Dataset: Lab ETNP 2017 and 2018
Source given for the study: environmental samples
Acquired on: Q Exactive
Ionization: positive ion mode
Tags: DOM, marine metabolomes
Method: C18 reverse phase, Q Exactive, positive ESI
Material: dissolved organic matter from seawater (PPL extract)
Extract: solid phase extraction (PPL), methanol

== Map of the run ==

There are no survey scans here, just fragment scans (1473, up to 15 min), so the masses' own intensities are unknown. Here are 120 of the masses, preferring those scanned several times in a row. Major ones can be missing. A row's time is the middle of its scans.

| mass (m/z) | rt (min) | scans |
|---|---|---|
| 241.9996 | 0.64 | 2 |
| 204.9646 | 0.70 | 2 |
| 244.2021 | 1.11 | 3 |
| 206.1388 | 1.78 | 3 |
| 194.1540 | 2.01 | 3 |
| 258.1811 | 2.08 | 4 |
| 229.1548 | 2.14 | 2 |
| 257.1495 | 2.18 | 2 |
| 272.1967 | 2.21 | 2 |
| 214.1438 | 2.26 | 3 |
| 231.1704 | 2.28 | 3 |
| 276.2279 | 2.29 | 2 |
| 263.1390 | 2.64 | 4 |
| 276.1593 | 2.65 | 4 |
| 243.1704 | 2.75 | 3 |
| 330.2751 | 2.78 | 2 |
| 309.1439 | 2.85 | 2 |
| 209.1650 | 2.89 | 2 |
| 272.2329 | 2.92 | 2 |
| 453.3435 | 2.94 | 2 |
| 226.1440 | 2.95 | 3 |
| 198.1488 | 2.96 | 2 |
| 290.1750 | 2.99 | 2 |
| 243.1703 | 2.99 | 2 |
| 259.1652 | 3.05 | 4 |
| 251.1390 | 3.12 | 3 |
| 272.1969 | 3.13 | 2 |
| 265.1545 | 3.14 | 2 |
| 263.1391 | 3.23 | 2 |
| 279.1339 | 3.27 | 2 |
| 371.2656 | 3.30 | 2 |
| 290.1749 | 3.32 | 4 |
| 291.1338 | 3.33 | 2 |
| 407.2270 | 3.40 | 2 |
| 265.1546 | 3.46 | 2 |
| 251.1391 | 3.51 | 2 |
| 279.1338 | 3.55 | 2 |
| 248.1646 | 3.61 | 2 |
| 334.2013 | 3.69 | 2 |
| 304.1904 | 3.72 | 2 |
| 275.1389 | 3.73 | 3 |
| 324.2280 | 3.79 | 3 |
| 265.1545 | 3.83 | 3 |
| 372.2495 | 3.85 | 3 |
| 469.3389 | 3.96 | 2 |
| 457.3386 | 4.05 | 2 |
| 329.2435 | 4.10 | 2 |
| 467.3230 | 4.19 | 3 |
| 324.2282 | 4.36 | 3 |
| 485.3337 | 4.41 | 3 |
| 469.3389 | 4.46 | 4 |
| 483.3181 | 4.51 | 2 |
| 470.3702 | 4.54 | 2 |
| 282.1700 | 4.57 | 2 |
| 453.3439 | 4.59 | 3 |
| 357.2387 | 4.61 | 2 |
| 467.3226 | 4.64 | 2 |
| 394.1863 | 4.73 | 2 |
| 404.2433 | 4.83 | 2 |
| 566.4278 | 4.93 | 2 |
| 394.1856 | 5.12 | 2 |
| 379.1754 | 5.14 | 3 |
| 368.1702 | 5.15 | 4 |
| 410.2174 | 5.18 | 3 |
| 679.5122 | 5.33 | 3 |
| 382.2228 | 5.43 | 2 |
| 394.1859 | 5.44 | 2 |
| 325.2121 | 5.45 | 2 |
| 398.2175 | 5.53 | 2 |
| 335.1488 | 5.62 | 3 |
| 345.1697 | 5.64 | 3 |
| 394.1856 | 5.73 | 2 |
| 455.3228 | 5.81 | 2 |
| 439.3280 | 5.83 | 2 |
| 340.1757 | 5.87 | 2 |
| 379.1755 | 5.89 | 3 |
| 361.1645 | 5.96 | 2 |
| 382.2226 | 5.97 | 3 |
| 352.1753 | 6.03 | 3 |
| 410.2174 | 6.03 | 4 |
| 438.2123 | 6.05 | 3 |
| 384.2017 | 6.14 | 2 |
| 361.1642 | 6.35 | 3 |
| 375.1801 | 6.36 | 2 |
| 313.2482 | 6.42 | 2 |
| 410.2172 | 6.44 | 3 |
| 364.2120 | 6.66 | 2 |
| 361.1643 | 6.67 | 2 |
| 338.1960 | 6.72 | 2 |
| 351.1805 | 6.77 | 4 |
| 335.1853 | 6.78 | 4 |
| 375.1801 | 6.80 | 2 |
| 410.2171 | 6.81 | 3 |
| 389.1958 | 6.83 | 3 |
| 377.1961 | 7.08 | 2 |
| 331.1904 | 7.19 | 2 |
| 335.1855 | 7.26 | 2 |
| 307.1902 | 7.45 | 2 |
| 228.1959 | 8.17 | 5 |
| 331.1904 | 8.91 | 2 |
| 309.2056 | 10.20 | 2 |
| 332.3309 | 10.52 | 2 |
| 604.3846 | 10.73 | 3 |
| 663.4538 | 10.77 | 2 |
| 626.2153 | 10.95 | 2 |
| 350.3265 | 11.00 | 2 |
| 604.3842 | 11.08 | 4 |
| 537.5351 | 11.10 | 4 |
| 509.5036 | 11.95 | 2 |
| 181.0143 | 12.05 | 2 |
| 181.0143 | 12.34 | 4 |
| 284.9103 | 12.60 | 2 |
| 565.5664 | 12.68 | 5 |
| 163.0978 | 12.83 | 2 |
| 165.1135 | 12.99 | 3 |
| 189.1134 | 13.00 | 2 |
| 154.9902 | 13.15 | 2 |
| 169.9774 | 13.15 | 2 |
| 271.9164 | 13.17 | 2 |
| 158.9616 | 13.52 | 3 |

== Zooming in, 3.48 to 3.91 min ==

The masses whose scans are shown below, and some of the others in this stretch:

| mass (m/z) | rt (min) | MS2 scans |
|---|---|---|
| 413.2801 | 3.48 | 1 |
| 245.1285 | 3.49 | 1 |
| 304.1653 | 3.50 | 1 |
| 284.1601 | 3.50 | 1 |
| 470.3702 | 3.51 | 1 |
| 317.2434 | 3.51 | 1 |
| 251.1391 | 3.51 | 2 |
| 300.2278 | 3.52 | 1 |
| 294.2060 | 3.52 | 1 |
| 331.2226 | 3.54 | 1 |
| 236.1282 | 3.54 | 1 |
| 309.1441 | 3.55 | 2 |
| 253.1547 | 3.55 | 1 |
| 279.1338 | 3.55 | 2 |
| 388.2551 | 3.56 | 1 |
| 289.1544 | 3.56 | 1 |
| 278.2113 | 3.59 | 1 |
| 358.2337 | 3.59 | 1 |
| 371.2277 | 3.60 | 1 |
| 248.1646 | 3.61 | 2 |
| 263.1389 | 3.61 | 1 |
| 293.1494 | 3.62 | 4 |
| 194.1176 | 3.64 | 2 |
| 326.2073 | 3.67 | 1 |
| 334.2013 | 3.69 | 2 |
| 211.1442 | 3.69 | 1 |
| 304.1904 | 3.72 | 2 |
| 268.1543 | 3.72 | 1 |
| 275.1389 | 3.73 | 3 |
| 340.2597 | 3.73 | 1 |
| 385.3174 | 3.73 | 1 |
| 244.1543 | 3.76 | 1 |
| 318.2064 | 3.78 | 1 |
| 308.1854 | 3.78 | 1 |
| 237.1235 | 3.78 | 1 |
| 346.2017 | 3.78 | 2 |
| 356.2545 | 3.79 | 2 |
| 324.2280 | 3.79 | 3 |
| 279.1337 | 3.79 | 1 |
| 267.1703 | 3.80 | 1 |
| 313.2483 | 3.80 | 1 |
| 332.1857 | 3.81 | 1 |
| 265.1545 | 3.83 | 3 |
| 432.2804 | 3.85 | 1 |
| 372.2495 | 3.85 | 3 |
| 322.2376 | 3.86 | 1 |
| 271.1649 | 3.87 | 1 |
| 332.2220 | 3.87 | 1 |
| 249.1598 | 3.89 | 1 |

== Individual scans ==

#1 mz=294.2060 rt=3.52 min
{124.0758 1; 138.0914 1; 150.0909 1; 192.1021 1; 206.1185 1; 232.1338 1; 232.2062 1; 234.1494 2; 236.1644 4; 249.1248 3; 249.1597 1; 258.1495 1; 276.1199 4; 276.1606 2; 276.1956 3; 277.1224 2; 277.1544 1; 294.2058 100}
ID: Ion formula C17H28NO3+; adduct and structure open.

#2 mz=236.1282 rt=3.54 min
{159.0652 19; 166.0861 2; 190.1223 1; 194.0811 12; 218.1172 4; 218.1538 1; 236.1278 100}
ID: Best ion formula, uncertain: C13H18NO3+.

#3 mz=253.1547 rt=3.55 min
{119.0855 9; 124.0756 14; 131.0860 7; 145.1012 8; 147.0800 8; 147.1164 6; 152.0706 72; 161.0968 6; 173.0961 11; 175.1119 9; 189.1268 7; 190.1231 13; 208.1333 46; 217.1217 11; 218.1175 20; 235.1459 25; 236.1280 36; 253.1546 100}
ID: Best ion formula, uncertain: C13H21N2O3+. Confidence 0.88.
Peak assignments:
  119.0855: C9H11+
  124.0756: C7H10NO+
  131.0860: C10H11+
  145.1012: C11H13+
  147.0800: C10H11O+
  147.1164: C11H15+
  152.0706: C8H10NO2+
  161.0968: C11H13O+ (loss of C2H8N2O2)
  173.0961: C12H13O+
  175.1119: C12H15O+ (loss of CH6N2O2)
  190.1231: C12H16NO+ (loss of CH5NO2)
  208.1333: C12H18NO2+ (loss of CH3NO)
  218.1175: C13H16NO2+ (loss of H2O + NH3)
  236.1280: C13H18NO3+ (loss of NH3)
  253.1546: C13H21N2O3+ precursor

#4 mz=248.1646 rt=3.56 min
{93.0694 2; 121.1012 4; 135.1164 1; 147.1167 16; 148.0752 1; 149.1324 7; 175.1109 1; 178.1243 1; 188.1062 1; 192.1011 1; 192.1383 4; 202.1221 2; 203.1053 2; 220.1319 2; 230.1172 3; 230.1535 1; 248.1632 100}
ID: Ion formula C15H22NO2+; adduct and structure open. Confidence 0.99.
Peak assignments:
  93.0694: C7H9+
  121.1012: C9H13+
  135.1164: C10H15+
  147.1167: C11H15+
  148.0752: C9H10NO+
  149.1324: C11H17+ (loss of C4H5NO2)
  175.1109: C12H15O+ (loss of C3H7NO)
  188.1062: C12H14NO+ (loss of C3H8O)
  192.1011: C11H14NO2+ (loss of C4H8)
  192.1383: C12H18NO+ (loss of C3H4O)
  202.1221: C13H16NO+ (loss of C2H6O)
  230.1535: C15H20NO+ (loss of H2O)
  248.1632: C15H22NO2+ precursor

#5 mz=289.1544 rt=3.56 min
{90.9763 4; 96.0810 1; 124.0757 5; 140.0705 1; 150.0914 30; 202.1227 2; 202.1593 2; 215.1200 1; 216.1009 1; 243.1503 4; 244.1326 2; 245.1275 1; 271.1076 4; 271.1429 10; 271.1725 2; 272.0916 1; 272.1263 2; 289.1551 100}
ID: Ion formula C16H21N2O3+; adduct and structure open. Confidence 1.00.
Peak assignments:
  96.0810: C6H10N+
  124.0757: C7H10NO+
  140.0705: C7H10NO2+
  150.0914: C9H12NO+
  202.1227: C13H16NO+ (loss of C3H5NO2)
  202.1593: C14H20N+ (loss of C2HNO3)
  244.1326: C15H18NO2+ (loss of CH3NO)
  245.1275: C14H17N2O2+ (loss of C2H4O)
  289.1551: C16H21N2O3+ precursor

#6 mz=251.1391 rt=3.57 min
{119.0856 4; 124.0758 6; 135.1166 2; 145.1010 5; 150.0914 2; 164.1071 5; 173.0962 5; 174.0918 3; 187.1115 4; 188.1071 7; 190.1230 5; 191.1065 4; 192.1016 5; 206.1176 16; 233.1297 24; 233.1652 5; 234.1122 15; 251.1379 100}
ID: Ion C13H19N2O3+, likely [M+H]+ of C13H18N2O3; structure open. Confidence 0.71.
Peak assignments:
  119.0856: C9H11+
  124.0758: C7H10NO+
  135.1166: C10H15+
  145.1010: C11H13+
  150.0914: C9H12NO+
  164.1071: C10H14NO+ (loss of C3H5NO2)
  173.0962: C12H13O+ (loss of CH6N2O2)
  174.0918: C11H12NO+ (loss of C2H7NO2)
  188.1071: C12H14NO+ (loss of CH5NO2)
  190.1230: C12H16NO+ (loss of CH3NO2)
  191.1065: C12H15O2+ (loss of CH4N2O)
  192.1016: C11H14NO2+ (loss of C2H5NO)
  206.1176: C12H16NO2+ (loss of CH3NO)
  234.1122: C13H16NO3+ (loss of NH3)
  251.1379: C13H19N2O3+ precursor

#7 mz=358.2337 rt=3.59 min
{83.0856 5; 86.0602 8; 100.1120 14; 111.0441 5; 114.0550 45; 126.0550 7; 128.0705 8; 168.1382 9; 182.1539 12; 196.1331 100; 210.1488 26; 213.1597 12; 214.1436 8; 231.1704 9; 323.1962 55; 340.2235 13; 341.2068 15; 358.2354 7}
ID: Ion C17H32N3O5+, likely [M+H]+ of C17H31N3O5; structure open. Confidence 0.95.
Peak assignments:
  83.0856: C6H11+
  86.0602: C4H8NO+
  100.1120: C6H14N+
  111.0441: C6H7O2+
  114.0550: C5H8NO2+
  126.0550: C6H8NO2+
  128.0705: C6H10NO2+
  168.1382: C10H18NO+
  182.1539: C11H20NO+
  196.1331: C11H18NO2+
  210.1488: C12H20NO2+
  213.1597: C11H21N2O2+
  214.1436: C11H20NO3+
  231.1704: C11H23N2O3+
  323.1962: C17H27N2O4+ (loss of H2O + NH3)
  340.2235: C17H30N3O4+ (loss of H2O)
  341.2068: C17H29N2O5+ (loss of NH3)
  358.2354: C17H32N3O5+ precursor

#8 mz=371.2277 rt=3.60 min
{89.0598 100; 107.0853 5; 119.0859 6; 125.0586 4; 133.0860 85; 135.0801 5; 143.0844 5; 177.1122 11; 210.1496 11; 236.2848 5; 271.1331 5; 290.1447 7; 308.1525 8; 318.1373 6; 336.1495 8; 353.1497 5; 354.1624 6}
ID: [M+H]+ of C16H34O9, probably Octaethylene glycol, OCCOCCOCCOCCOCCOCCOCCOCCO. Confidence 0.88. Likely class: Organooxygen compounds.
Chance of each structure for C16H34O9 [M+H]+:
  Octaethylene glycol, OCCOCCOCCOCCOCCOCCOCCOCCO (88%)
  something else (12%)
Peak assignments:
  89.0598: C4H9O2+ (*CCOCCO)
  107.0853: C8H11+
  119.0859: C9H11+
  133.0860: C6H13O3+ (*CCOCCOCCO)
  135.0801: C9H11O+
  177.1122: C8H17O4+ (*CCOCCOCCOCCO)

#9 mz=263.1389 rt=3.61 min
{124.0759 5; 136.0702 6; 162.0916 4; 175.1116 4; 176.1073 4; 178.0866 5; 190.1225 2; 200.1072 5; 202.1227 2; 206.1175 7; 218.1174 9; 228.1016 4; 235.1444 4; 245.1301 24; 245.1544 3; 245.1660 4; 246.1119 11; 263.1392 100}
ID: Ion formula C14H19N2O3+; adduct and structure open. Confidence 0.99.
Peak assignments:
  124.0759: C7H10NO+
  162.0916: C10H12NO+
  175.1116: C12H15O+ (loss of C2H4N2O2)
  176.1073: C11H14NO+ (loss of C3H5NO2)
  178.0866: C10H12NO2+ (loss of C4H7NO)
  190.1225: C12H16NO+ (loss of C2H3NO2)
  200.1072: C13H14NO+ (loss of CH5NO2)
  202.1227: C13H16NO+ (loss of CH3NO2)
  206.1175: C12H16NO2+ (loss of C2H3NO)
  218.1174: C13H16NO2+ (loss of CH3NO)
  228.1016: C14H14NO2+ (loss of H2O + NH3)
  235.1444: C13H19N2O2+ (loss of CO)
  246.1119: C14H16NO3+ (loss of NH3)
  263.1392: C14H19N2O3+ precursor

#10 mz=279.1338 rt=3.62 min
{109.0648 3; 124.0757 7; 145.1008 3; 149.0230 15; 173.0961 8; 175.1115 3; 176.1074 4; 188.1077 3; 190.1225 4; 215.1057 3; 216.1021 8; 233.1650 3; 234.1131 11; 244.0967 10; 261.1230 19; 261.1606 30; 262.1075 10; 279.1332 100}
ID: Best ion formula, uncertain: C14H19N2O4+. Confidence 0.88.
Peak assignments:
  109.0648: C7H9O+
  124.0757: C7H10NO+
  145.1008: C11H13+
  149.0230: C8H5O3+
  173.0961: C12H13O+
  175.1115: C12H15O+
  176.1074: C11H14NO+
  188.1077: C12H14NO+ (loss of C2H5NO3)
  190.1225: C12H16NO+ (loss of C2H3NO3)
  216.1021: C13H14NO2+ (loss of CH5NO2)
  234.1131: C13H16NO3+ (loss of CH3NO)
  244.0967: C14H14NO3+ (loss of H2O + NH3)
  261.1230: C14H17N2O3+ (loss of H2O)
  262.1075: C14H16NO4+ (loss of NH3)
  279.1332: C14H19N2O4+ precursor

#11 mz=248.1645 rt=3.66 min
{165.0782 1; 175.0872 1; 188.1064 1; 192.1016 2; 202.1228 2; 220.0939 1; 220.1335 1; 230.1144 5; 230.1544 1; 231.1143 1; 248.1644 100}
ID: Ion formula C15H22NO2+; adduct and structure open. Confidence 1.00.
Chance of each structure for C15H21NO2 [M+H]+:
  O=C1CC2=C(CCN3CCC4CCCCC243)CO1 (12%)
  CC1CC2C(=O)C(O)=C3CCN4CCCC2C34C1 (11%)
  CC1CC(=O)N2CCCC3=C(CC2)C(CC3=O)C1 (3%)
  CC(C)C1C2OC(=O)C1C1CCC3C=NC2C31C (in silico) (3%)
  something else (71%)
Peak assignments:
  188.1064: C12H14NO+ (loss of C3H8O)
  192.1016: C11H14NO2+ (loss of C4H8)
  202.1228: C13H16NO+ (loss of C2H6O)
  220.1335: C13H18NO2+ (loss of C2H4)
  230.1544: C15H20NO+ (loss of H2O)
  248.1644: C15H22NO2+ precursor

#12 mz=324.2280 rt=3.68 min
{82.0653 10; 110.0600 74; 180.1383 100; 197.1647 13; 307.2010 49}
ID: Ion formula C17H30N3O3+; adduct and structure open. Confidence 0.97.
Peak assignments:
  82.0653: C5H8N+
  110.0600: C6H8NO+
  180.1383: C11H18NO+
  197.1647: C11H21N2O+
  307.2010: C17H27N2O3+ (loss of NH3)

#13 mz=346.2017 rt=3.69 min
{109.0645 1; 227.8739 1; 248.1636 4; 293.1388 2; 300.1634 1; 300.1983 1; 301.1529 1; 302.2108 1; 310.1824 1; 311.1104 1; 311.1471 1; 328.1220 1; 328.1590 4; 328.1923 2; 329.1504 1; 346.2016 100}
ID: Best ion formula, uncertain: C20H28NO4+. A better scan would help confirm this.

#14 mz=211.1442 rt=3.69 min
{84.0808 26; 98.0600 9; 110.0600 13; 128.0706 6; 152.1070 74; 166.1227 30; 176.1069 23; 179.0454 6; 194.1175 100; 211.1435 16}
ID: Ion formula C11H19N2O2+; adduct and structure open. Confidence 1.00.
Peak assignments:
  84.0808: C5H10N+
  98.0600: C5H8NO+
  110.0600: C6H8NO+
  128.0706: C6H10NO2+ (loss of C5H9N)
  152.1070: C9H14NO+ (loss of C2H5NO)
  166.1227: C10H16NO+ (loss of CH3NO)
  176.1069: C11H14NO+ (loss of H2O + NH3)
  194.1175: C11H16NO2+ (loss of NH3)
  211.1435: C11H19N2O2+ precursor

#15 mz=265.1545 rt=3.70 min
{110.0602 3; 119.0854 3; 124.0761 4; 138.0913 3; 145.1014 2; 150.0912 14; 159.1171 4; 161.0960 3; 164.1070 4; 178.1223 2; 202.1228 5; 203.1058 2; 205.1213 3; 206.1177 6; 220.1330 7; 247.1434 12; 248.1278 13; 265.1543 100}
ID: Ion formula C14H21N2O3+; adduct and structure open. Confidence 0.99.
Peak assignments:
  110.0602: C6H8NO+
  119.0854: C9H11+
  124.0761: C7H10NO+
  138.0913: C8H12NO+
  145.1014: C11H13+
  150.0912: C9H12NO+
  159.1171: C12H15+
  161.0960: C11H13O+
  164.1070: C10H14NO+
  178.1223: C11H16NO+ (loss of C3H5NO2)
  202.1228: C13H16NO+ (loss of CH5NO2)
  203.1058: C13H15O2+ (loss of CH6N2O)
  205.1213: C13H17O2+ (loss of CH4N2O)
  206.1177: C12H16NO2+ (loss of C2H5NO)
  220.1330: C13H18NO2+ (loss of CH3NO)
  247.1434: C14H19N2O2+ (loss of H2O)
  248.1278: C14H18NO3+ (loss of NH3)
  265.1543: C14H21N2O3+ precursor

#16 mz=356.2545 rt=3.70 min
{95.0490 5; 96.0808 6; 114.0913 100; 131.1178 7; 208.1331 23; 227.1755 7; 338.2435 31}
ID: Ion C18H34N3O4+, likely [M+H]+ of C18H33N3O4; structure open. Confidence 0.95.
Chance of each structure for C18H33N3O4 [M+H]+:
  CC(=O)CCCC(=O)NCCCCCC(=O)NCCCCCC(N)=O (in silico) (23%)
  something else (77%)
Peak assignments:
  95.0490: C6H7O+
  96.0808: C6H10N+
  114.0913: C6H12NO+
  131.1178: C6H15N2O+
  208.1331: C12H18NO2+
  227.1755: C12H23N2O2+
  338.2435: C18H32N3O3+ (loss of H2O)

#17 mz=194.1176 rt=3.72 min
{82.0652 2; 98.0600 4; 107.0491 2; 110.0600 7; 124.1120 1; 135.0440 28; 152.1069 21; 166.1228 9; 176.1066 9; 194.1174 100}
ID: Ion formula C11H16NO2+; adduct and structure open. May be an in-source fragment. Confidence 0.94.
Peak assignments:
  82.0652: C5H8N+
  98.0600: C5H8NO+ (loss of C6H8O)
  107.0491: C7H7O+ (loss of C4H9NO)
  110.0600: C6H8NO+ (loss of C5H8O)
  124.1120: C8H14N+ (loss of C3H2O2)
  135.0440: C8H7O2+ (loss of C3H9N)
  152.1069: C9H14NO+ (loss of C2H2O)
  166.1228: C10H16NO+ (loss of CO)
  176.1066: C11H14NO+ (loss of H2O)
  194.1174: C11H16NO2+ precursor

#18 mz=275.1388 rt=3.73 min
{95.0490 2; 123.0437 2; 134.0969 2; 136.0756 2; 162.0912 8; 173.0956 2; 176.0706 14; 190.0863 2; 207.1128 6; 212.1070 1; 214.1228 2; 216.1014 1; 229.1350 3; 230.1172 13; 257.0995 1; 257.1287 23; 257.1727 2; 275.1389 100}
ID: Ion formula C15H19N2O3+; adduct and structure open. Confidence 0.99.
Peak assignments:
  95.0490: C6H7O+
  123.0437: C7H7O2+
  134.0969: C9H12N+
  136.0756: C8H10NO+
  162.0912: C10H12NO+
  173.0956: C12H13O+
  176.0706: C10H10NO2+ (loss of C5H9NO)
  190.0863: C11H12NO2+ (loss of C4H7NO)
  207.1128: C11H15N2O2+ (loss of C4H4O)
  212.1070: C14H14NO+ (loss of CH5NO2)
  214.1228: C14H16NO+ (loss of CH3NO2)
  216.1014: C13H14NO2+ (loss of C2H5NO)
  230.1172: C14H16NO2+ (loss of CH3NO)
  257.1287: C15H17N2O2+ (loss of H2O)
  275.1389: C15H19N2O3+ precursor

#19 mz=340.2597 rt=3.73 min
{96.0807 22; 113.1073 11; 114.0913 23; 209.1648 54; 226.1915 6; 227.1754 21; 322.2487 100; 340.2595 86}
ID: Ion formula C18H34N3O3+; adduct and structure open. Confidence 0.99.
Peak assignments:
  96.0807: C6H10N+
  113.1073: C6H13N2+
  114.0913: C6H12NO+
  209.1648: C12H21N2O+
  226.1915: C12H24N3O+
  227.1754: C12H23N2O2+
  322.2487: C18H32N3O2+ (loss of H2O)
  340.2595: C18H34N3O3+ precursor

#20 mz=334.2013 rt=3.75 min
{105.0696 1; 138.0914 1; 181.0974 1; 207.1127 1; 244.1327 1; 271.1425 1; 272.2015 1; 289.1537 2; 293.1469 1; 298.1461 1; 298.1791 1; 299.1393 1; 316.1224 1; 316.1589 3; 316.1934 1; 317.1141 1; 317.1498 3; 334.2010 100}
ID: Ion C19H28NO4+, likely [M+H]+ of C19H27NO4; structure open.

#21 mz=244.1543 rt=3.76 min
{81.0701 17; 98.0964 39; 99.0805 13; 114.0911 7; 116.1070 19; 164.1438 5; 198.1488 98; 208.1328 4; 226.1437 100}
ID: Ion formula C12H22NO4+; adduct and structure open. Confidence 1.00.
Peak assignments:
  81.0701: C6H9+
  98.0964: C6H12N+
  99.0805: C6H11O+
  114.0911: C6H12NO+
  116.1070: C6H14NO+
  164.1438: C11H18N+ (loss of CH4O4)
  198.1488: C11H20NO2+ (loss of CH2O2)
  208.1328: C12H18NO2+ (loss of 2 H2O)
  226.1437: C12H20NO3+ (loss of H2O)

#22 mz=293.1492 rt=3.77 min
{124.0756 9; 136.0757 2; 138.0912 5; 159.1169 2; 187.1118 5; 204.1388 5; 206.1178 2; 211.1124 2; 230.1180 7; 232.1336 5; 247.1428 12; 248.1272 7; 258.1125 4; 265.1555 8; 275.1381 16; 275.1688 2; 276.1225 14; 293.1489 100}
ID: Ion C15H21N2O4+, likely [M+H]+ of C15H20N2O4; structure open. Confidence 0.72.
Chance of each structure for C15H20N2O4 [M+H]+:
  Bripiodionen, CC(C)C1OC(=C2C(=O)C(CC(N)=O)N=C2O)C=CC1C (17%)
  Epiderstatin, CC1CC(C)C(O)=NC1=CC(=O)CC1CC(=O)N=C(O)C1 (9%)
  something else (74%)
Peak assignments:
  124.0756: C7H10NO+
  136.0757: C8H10NO+
  138.0912: C8H12NO+
  159.1169: C12H15+
  187.1118: C13H15O+
  204.1388: C13H18NO+ (loss of C2H3NO3)
  206.1178: C12H16NO2+ (loss of C3H5NO2)
  230.1180: C14H16NO2+ (loss of CH5NO2)
  232.1336: C14H18NO2+ (loss of CH3NO2)
  248.1272: C14H18NO3+ (loss of CH3NO)
  258.1125: C15H16NO3+ (loss of H2O + NH3)
  265.1555: C14H21N2O3+ (loss of CO)
  275.1381: C15H19N2O3+ (loss of H2O)
  276.1225: C15H18NO4+ (loss of NH3)
  293.1489: C15H21N2O4+ precursor

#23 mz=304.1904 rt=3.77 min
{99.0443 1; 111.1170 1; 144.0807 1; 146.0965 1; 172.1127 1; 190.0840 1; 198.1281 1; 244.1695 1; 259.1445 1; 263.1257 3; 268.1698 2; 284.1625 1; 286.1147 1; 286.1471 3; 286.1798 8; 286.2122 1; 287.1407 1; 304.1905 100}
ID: Best ion formula, uncertain: C18H26NO3+. Confidence 0.69.
Peak assignments:
  99.0443: C5H7O2+
  111.1170: C8H15+
  144.0807: C10H10N+
  146.0965: C10H12N+
  172.1127: C12H14N+
  198.1281: C14H16N+
  244.1695: C16H22NO+ (loss of C2H4O2)
  268.1698: C18H22NO+ (loss of 2 H2O)
  286.1798: C18H24NO2+ (loss of H2O)
  304.1905: C18H26NO3+ precursor

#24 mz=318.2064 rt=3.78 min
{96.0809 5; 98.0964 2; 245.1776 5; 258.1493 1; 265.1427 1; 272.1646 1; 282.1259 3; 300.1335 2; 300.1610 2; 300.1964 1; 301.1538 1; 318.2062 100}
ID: Ion formula C19H28NO3+; adduct and structure open. Confidence 0.92.
Peak assignments:
  96.0809: C6H10N+
  98.0964: C6H12N+
  245.1776: C16H23NO+•
  258.1493: C16H20NO2+ (loss of C3H8O)
  272.1646: C17H22NO2+ (loss of C2H6O)
  300.1964: C19H26NO2+ (loss of H2O)
  318.2062: C19H28NO3+ precursor

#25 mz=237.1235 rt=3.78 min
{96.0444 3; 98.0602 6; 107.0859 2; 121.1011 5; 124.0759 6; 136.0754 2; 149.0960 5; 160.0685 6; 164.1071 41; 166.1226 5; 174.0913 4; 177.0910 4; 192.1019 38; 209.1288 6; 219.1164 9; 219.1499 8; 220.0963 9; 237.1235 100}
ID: Ion formula C12H17N2O3+; adduct and structure open. Confidence 1.00.
Peak assignments:
  96.0444: C5H6NO+
  98.0602: C5H8NO+
  107.0859: C8H11+
  121.1011: C9H13+
  124.0759: C7H10NO+
  136.0754: C8H10NO+
  149.0960: C10H13O+ (loss of C2H4N2O2)
  164.1071: C10H14NO+ (loss of C2H3NO2)
  166.1226: C10H16NO+ (loss of C2HNO2)
  174.0913: C11H12NO+ (loss of CH5NO2)
  177.0910: C11H13O2+ (loss of CH4N2O)
  192.1019: C11H14NO2+ (loss of CH3NO)
  209.1288: C11H17N2O2+ (loss of CO)
  220.0963: C12H14NO3+ (loss of NH3)
  237.1235: C12H17N2O3+ precursor

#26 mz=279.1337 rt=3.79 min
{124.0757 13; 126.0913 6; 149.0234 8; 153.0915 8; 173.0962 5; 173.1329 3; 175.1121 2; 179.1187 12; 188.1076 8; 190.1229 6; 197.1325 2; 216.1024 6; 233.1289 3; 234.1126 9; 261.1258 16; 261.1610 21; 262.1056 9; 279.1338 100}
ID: Best ion formula, uncertain: C14H19N2O4+. Confidence 0.90.
Peak assignments:
  124.0757: C7H10NO+
  126.0913: C7H12NO+
  149.0234: C8H5O3+
  153.0915: C9H13O2+
  173.0962: C12H13O+
  173.1329: C13H17+
  175.1121: C12H15O+
  179.1187: C10H15N2O+
  188.1076: C12H14NO+ (loss of C2H5NO3)
  190.1229: C12H16NO+ (loss of C2H3NO3)
  216.1024: C13H14NO2+ (loss of CH5NO2)
  233.1289: C13H17N2O2+ (loss of CH2O2)
  234.1126: C13H16NO3+ (loss of CH3NO)
  279.1338: C14H19N2O4+ precursor

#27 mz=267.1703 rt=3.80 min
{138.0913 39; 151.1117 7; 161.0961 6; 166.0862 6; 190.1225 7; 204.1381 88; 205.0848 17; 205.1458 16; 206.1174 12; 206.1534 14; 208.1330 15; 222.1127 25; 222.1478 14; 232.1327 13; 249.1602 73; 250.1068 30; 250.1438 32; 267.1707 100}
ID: Ion formula C14H23N2O3+; adduct and structure open. Confidence 1.00.
Peak assignments:
  138.0913: C8H12NO+
  151.1117: C10H15O+
  161.0961: C11H13O+
  166.0862: C9H12NO2+
  190.1225: C12H16NO+ (loss of C2H7NO2)
  204.1381: C13H18NO+ (loss of CH5NO2)
  205.1458: C13H19NO+•
  206.1174: C12H16NO2+ (loss of C2H7NO)
  206.1534: C13H20NO+ (loss of CH3NO2)
  208.1330: C12H18NO2+ (loss of C2H5NO)
  222.1127: C12H16NO3+ (loss of C2H7N)
  232.1327: C14H18NO2+ (loss of H2O + NH3)
  249.1602: C14H21N2O2+ (loss of H2O)
  250.1438: C14H20NO3+ (loss of NH3)
  267.1707: C14H23N2O3+ precursor

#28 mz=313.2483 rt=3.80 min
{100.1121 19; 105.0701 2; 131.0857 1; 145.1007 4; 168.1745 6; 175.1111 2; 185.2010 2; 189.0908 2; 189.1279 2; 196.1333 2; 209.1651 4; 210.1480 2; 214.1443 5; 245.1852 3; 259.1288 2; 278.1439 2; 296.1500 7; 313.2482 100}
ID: Losses from the precursor: C5H8 to 245.1852. Low-mass fragments fit 168.1745 C11H22N+, 105.0701 C8H9+, 100.1121 C6H14N+. Formula: undetermined. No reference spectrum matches.

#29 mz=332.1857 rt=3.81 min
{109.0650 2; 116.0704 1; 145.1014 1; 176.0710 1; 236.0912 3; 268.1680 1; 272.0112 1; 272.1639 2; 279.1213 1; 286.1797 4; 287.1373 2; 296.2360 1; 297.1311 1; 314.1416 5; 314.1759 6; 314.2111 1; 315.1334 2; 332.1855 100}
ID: Ion formula C19H26NO4+; adduct and structure open. Confidence 0.98.
Peak assignments:
  109.0650: C7H9O+
  116.0704: C5H10NO2+
  145.1014: C11H13+
  176.0710: C10H10NO2+
  236.0912: C12H14NO4+ (loss of C7H12)
  272.1639: C17H22NO2+ (loss of C2H4O2)
  286.1797: C18H24NO2+ (loss of CH2O2)
  314.1759: C19H24NO3+ (loss of H2O)
  332.1855: C19H26NO4+ precursor

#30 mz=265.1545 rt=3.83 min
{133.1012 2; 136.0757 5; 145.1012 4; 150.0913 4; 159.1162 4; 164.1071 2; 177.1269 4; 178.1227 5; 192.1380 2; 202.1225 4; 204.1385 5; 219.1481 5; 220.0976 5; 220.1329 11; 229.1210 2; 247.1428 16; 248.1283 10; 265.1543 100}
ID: Ion formula C14H21N2O3+; adduct and structure open. Confidence 0.99.
Peak assignments:
  133.1012: C10H13+
  136.0757: C8H10NO+
  145.1012: C11H13+
  150.0913: C9H12NO+
  159.1162: C12H15+
  164.1071: C10H14NO+
  177.1269: C12H17O+ (loss of C2H4N2O2)
  178.1227: C11H16NO+ (loss of C3H5NO2)
  192.1380: C12H18NO+ (loss of C2H3NO2)
  202.1225: C13H16NO+ (loss of CH5NO2)
  204.1385: C13H18NO+ (loss of CH3NO2)
  220.0976: C12H14NO3+ (loss of C2H7N)
  220.1329: C13H18NO2+ (loss of CH3NO)
  248.1283: C14H18NO3+ (loss of NH3)
  265.1543: C14H21N2O3+ precursor

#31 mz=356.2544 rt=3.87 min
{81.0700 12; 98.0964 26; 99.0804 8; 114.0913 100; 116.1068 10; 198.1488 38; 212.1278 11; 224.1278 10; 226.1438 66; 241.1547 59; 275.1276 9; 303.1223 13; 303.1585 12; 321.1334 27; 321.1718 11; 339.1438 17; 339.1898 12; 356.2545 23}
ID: Ion C18H34N3O4+, likely [M+H]+ of C18H33N3O4; structure open. Confidence 0.86.
Peak assignments:
  81.0700: C6H9+
  98.0964: C6H12N+
  99.0804: C6H11O+
  114.0913: C6H12NO+
  116.1068: C6H14NO+
  198.1488: C11H20NO2+
  212.1278: C11H18NO3+
  224.1278: C12H18NO3+
  226.1438: C12H20NO3+
  241.1547: C12H21N2O3+
  356.2545: C18H34N3O4+ precursor

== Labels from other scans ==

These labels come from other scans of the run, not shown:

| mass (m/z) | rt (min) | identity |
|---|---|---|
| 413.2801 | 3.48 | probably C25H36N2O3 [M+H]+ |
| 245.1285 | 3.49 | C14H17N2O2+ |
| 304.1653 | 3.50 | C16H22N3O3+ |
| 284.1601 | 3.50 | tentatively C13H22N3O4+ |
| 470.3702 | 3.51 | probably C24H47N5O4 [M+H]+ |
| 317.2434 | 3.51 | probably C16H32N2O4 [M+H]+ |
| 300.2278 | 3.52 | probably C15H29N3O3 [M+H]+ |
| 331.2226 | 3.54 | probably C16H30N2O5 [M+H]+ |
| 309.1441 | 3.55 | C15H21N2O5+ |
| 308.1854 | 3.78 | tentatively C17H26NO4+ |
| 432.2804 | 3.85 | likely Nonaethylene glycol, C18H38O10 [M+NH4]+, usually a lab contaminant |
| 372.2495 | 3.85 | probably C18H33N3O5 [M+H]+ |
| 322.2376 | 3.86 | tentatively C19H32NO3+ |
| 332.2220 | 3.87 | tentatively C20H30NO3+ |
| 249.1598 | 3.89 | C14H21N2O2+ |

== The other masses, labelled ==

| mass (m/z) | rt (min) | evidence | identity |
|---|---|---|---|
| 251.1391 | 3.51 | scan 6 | probably C13H18N2O3 [M+H]+ |
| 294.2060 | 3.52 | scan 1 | probably C17H28NO3+ |
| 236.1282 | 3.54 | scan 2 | tentatively C13H18NO3+ |
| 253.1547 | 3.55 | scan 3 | tentatively C13H21N2O3+ |
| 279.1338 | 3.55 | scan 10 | tentatively C14H19N2O4+ |
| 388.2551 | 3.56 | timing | probably [M+NH4]+ of the molecule that gives 371.2277 (likely Octaethylene glycol), usually a lab contaminant |
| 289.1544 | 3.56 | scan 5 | C16H21N2O3+ |
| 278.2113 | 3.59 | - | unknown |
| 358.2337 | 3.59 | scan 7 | probably C17H31N3O5 [M+H]+ |
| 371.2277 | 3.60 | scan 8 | likely Octaethylene glycol, C16H34O9 [M+H]+, usually a lab contaminant |
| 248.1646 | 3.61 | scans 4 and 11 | C15H22NO2+ |
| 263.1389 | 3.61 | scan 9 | C14H19N2O3+ |
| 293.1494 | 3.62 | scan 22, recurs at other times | probably C15H20N2O4 [M+H]+ (perhaps background, or a peak's tail) |
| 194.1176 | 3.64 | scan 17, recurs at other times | C11H16NO2+ (perhaps background, or a peak's tail) |
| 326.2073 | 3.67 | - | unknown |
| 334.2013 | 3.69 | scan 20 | probably C19H27NO4 [M+H]+ |
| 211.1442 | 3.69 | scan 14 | C11H19N2O2+ |
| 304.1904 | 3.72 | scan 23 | tentatively C18H26NO3+ |
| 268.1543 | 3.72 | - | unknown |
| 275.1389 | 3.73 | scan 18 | C15H19N2O3+ |
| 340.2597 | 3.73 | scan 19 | C18H34N3O3+ |
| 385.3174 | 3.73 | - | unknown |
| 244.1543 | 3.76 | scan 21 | C12H22NO4+ |
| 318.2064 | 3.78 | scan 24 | C19H28NO3+ |
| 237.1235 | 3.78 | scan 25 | C12H17N2O3+ |
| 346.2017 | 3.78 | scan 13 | tentatively C20H28NO4+ |
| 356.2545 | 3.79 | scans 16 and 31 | probably C18H33N3O4 [M+H]+ |
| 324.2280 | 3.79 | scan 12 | C17H30N3O3+ |
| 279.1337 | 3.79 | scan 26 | tentatively C14H19N2O4+ |
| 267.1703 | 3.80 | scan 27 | C14H23N2O3+ |
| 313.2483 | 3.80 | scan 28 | unknown |
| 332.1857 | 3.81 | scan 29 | C19H26NO4+ |
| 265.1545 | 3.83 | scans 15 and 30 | C14H21N2O3+ |
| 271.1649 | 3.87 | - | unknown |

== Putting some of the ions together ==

- At 3.60 min, 2 masses probably come from one molecule, likely Octaethylene glycol (C16H34O9), usually a lab contaminant: 371.2277 [M+H]+ and 388.2551 [M+NH4]+.